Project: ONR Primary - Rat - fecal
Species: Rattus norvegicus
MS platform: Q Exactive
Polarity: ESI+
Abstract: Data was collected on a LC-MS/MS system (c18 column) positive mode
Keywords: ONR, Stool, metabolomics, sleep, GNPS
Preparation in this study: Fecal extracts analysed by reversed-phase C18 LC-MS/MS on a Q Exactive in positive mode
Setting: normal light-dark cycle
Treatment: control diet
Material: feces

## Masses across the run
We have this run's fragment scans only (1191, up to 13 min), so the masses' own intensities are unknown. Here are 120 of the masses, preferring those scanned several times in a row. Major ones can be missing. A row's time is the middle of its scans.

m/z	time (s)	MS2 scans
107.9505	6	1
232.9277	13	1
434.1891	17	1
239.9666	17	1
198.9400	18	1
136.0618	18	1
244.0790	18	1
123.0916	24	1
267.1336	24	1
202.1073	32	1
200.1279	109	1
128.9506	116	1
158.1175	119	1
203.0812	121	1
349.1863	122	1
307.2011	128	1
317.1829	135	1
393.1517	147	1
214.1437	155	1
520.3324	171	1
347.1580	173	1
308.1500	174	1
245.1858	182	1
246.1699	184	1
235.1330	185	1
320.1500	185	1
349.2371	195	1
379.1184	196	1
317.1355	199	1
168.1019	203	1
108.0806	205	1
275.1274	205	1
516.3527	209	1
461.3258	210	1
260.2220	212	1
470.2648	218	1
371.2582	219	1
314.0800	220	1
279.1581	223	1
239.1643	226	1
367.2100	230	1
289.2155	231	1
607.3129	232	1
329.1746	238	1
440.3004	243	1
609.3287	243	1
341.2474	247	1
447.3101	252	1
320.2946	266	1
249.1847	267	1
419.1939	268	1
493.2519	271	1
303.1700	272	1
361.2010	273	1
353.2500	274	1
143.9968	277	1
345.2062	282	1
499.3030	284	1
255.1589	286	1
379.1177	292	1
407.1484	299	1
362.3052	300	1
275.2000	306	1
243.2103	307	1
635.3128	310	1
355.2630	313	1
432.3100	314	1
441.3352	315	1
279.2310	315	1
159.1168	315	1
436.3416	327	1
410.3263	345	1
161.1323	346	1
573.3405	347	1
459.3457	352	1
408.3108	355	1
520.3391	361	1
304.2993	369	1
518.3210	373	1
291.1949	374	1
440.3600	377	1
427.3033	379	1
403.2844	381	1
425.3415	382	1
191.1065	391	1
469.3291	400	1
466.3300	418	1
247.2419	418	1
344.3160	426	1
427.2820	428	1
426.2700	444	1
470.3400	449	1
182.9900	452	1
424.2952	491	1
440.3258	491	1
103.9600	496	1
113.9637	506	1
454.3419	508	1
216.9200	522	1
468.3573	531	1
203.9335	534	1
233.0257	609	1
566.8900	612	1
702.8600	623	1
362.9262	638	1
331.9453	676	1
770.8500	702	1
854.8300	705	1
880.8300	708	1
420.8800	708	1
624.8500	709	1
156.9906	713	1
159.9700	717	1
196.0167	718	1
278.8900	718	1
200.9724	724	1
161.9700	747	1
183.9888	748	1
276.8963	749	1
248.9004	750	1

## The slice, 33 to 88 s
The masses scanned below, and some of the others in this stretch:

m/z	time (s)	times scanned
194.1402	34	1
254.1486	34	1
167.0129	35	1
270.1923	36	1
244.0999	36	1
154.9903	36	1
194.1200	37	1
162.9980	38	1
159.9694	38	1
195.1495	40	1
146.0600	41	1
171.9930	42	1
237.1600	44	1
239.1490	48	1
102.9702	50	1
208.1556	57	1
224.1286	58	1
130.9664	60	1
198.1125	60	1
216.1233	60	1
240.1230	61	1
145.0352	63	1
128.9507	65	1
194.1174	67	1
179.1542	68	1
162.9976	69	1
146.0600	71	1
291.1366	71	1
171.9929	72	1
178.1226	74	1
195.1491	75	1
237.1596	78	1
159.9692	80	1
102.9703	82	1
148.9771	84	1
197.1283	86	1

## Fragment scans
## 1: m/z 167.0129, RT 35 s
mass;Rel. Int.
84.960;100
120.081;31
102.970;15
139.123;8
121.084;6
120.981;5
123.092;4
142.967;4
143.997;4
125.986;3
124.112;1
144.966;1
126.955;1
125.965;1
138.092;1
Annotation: Reads as calcium adduct ion (CaC5H7N2O2+). Estimated probability 0.86.

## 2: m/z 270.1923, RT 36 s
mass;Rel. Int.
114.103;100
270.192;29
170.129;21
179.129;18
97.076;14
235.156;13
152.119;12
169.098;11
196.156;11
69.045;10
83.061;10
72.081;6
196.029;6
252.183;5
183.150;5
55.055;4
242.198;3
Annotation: Ion formula probably C12H24N5O2+. Estimated probability 0.79. Likely class: Carboxylic acids and derivatives.
Peak formulas, by exact mass:
  55.055: C4H7+
  69.045: C3H5N2+
  72.081: C4H10N+
  83.061: C4H7N2+
  97.076: C5H9N2+
  114.103: C5H12N3+
  152.119: C8H14N3+
  169.098: C8H13N2O2+
  170.129: C8H16N3O+
  179.129: C9H15N4+ loss of C3H9NO2
  183.150: C10H19N2O+ loss of C2H5N3O
  196.156: C9H18N5+ loss of C3H6O2
  235.156: C12H19N4O+ loss of H2O + NH3
  252.183: C12H22N5O+ loss of H2O
  270.192: precursor

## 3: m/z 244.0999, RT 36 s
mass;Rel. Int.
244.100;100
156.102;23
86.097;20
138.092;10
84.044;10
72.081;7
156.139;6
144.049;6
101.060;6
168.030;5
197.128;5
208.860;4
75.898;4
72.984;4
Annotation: Ion formula probably C11H18NO3S+. This ion alone may not settle the call. Estimated probability 0.62.
Peak formulas, by exact mass:
  72.081: C4H10N+
  84.044: C4H6NO+
  86.097: C5H12N+
  101.060: C5H9O2+
  138.092: C8H12NO+
  144.049: C6H10NOS+
  156.102: C8H14NO2+ loss of C3H4OS
  156.139: C9H18NO+ loss of C2O2S
  244.100: precursor

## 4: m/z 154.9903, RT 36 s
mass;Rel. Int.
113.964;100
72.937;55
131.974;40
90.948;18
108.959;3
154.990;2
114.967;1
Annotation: Likely inorganic or metal-containing ion. Estimated probability 0.80.

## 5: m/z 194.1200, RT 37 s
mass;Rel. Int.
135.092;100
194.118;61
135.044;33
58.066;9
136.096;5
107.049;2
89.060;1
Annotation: Ion formula probably C11H16NO2+.

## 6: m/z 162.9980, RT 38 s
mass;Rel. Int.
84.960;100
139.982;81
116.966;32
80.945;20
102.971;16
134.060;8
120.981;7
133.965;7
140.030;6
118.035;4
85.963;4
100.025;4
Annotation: Likely inorganic or metal-containing ion. Estimated probability 0.80.

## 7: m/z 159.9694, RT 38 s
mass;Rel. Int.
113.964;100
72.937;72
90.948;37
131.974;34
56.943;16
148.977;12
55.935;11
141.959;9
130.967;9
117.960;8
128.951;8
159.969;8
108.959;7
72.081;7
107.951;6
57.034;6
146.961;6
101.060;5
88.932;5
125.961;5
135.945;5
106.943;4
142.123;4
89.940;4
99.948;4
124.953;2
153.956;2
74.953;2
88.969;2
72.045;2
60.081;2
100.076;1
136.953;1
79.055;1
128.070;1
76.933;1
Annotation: Likely inorganic or metal-containing ion. Estimated probability 0.80.

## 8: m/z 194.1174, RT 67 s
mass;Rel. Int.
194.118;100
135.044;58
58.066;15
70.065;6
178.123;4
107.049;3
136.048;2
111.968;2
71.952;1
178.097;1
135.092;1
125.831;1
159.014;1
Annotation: Tentatively (4-carboxyphenyl)methyl-trimethylazanium, C[N+](C)(C)Cc1ccc(C(=O)O)cc1 or a related isomer (C11H16NO2, [M]+). Estimated probability 0.52.
Ranked candidates for C11H16NO2 [M]+:
  48% (4-carboxyphenyl)methyl-trimethylazanium, C[N+](C)(C)Cc1ccc(C(=O)O)cc1
  6% (3-carboxyphenyl)methyl-trimethylazanium, C[N+](C)(C)Cc1cccc(C(=O)O)c1
  46% something else
Peak formulas, by exact mass:
  58.066: C3H8N+
  70.065: C4H8N+
  107.049: C7H7O+ loss of C4H9NO
  135.044: C8H7O2+ loss of C3H9N
  194.118: precursor

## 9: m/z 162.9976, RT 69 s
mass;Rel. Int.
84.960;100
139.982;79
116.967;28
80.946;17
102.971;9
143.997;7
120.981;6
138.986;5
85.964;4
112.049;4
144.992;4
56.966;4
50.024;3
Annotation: Likely inorganic or metal-containing ion. This scan alone may not settle the call. Estimated probability 0.74.

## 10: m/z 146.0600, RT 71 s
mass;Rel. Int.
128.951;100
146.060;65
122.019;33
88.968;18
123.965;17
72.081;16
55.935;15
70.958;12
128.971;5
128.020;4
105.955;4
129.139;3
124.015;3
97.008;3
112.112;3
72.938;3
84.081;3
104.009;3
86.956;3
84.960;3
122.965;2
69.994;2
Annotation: Composition C9H8NO+; not identified further. This scan alone may not settle the call. Some main peaks are unassigned, so the spectrum may be mixed.

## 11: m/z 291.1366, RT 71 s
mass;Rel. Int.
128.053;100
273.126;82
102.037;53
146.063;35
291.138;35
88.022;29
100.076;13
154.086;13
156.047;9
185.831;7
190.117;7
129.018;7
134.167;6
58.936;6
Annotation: Losses from the precursor: H2O to 273.126. Tentative formulas, best first: C12H23N2O4S+, score 0.78. If right, neutral C12H22N2O4S, [M+H]+. Under C12H23N2O4S+: fragment formulas: 273.126 C12H21N2O3S+, 154.086 C8H12NO2+, 146.063 C6H12NOS+, 129.018 C5H5O4+, 128.053 C6H10NS+, 102.037 C4H8NS+, 100.076 C5H10NO+, 88.022 C3H6NS+. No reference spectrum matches.

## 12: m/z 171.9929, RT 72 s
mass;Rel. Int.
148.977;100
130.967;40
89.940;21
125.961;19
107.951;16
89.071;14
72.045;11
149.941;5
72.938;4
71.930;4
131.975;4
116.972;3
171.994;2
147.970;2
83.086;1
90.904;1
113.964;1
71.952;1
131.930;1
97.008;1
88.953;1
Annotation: Likely inorganic or metal-containing ion. Estimated probability 0.80.

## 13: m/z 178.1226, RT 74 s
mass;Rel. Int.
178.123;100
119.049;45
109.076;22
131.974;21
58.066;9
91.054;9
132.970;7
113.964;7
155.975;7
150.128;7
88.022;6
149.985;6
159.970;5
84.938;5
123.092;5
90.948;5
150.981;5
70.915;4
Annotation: Composition C11H16NO+; not identified further.

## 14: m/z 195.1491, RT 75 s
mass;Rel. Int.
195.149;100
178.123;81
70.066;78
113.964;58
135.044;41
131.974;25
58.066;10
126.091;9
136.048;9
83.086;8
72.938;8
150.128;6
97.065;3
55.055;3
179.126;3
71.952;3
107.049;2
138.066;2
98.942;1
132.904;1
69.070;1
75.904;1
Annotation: C11H19N2O+; most likely C11H15NO as [M+NH4]+. No structure assigned. Estimated probability 0.78.
Ranked candidates:
  8% Brivaracetam, CCCC1CC(=O)N(C(CC)C(N)=O)C1 as [M+H-H2O]+
  3% 3-piperidin-3-ylphenol, Oc1cccc(C2CCCNC2)c1 as [M+NH4]+
  89% something else
Peak formulas, by exact mass:
  58.066: C3H8N+
  70.066: C4H8N+
  83.086: C6H11+
  97.065: C6H9O+ loss of C5H10N2
  126.091: C7H12NO+ loss of C4H7N
  150.128: C10H16N+ loss of CH3NO
  178.123: C11H16NO+ loss of NH3
  195.149: precursor

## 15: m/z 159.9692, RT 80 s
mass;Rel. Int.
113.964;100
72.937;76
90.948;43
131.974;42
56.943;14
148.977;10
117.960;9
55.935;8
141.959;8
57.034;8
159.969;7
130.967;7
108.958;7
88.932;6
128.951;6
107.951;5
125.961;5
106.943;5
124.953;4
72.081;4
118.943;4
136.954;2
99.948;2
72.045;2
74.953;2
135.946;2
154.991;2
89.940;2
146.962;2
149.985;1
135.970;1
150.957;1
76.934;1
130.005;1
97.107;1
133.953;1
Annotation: Likely inorganic or metal-containing ion. Estimated probability 0.80.

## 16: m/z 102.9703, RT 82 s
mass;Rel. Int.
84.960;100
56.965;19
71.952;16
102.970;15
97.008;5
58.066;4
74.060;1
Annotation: Likely inorganic or metal-containing ion. Estimated probability 0.80.

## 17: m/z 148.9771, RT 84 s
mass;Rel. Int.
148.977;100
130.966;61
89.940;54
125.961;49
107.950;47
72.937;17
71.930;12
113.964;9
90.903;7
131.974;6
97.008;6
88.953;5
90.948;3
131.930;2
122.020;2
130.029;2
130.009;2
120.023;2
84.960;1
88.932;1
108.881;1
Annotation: Likely inorganic or metal-containing ion. Estimated probability 0.80.

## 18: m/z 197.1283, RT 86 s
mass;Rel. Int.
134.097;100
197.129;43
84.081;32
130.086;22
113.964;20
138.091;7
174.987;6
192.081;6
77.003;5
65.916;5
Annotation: [M+H]+ of C10H16N2O2, probably alpha-Amino-1H-pyrrole-1-hexanoic acid, NC(CCCCn1cccc1)C(=O)O. Estimated probability 0.70. Likely class: Carboxylic acids and derivatives.
Ranked candidates for C10H16N2O2 [M+H]+:
  70% alpha-Amino-1H-pyrrole-1-hexanoic acid, NC(CCCCn1cccc1)C(=O)O
  30% something else
Peak formulas, by exact mass:
  84.081: C5H10N+
  130.086: C6H12NO2+ (*CCCCC(N)C(=O)O)
  134.097: C9H12N+ loss of CH5NO2
  138.091: C8H12NO+ loss of C2H5NO
  197.129: precursor

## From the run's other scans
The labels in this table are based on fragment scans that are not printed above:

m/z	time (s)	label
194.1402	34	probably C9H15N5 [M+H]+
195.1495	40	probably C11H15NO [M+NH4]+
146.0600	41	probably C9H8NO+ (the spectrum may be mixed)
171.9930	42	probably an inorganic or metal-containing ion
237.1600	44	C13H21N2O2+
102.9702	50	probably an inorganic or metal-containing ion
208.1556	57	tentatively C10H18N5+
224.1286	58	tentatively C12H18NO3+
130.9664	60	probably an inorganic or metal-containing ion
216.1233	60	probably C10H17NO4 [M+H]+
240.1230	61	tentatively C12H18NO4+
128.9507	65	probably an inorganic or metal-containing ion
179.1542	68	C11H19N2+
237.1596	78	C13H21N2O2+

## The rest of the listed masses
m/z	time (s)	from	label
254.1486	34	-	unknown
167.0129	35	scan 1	probably a calcium adduct ion
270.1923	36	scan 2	tentatively C12H24N5O2+
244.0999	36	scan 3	tentatively C11H18NO3S+
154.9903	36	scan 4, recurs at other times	probably an inorganic or metal-containing ion (perhaps background, or a peak's tail)
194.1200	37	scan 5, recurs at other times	tentatively C11H16NO2+ (perhaps background, or a peak's tail)
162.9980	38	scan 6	probably an inorganic or metal-containing ion
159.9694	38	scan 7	probably an inorganic or metal-containing ion
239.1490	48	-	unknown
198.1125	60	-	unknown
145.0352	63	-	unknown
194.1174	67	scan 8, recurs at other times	tentatively (4-carboxyphenyl)methyl-trimethylazanium or an isomer, C11H16NO2 [M]+, usually a lab contaminant (perhaps background, or a peak's tail)
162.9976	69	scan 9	probably an inorganic or metal-containing ion
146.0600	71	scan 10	probably C9H8NO+ (the spectrum may be mixed)
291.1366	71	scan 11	unknown
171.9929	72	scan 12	probably an inorganic or metal-containing ion
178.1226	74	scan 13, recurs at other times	probably C11H16NO+ (perhaps background, or a peak's tail)
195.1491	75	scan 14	probably C11H15NO [M+NH4]+
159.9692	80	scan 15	probably an inorganic or metal-containing ion
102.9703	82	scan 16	probably an inorganic or metal-containing ion
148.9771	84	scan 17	probably an inorganic or metal-containing ion
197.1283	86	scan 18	likely alpha-Amino-1H-pyrrole-1-hexanoic acid, C10H16N2O2 [M+H]+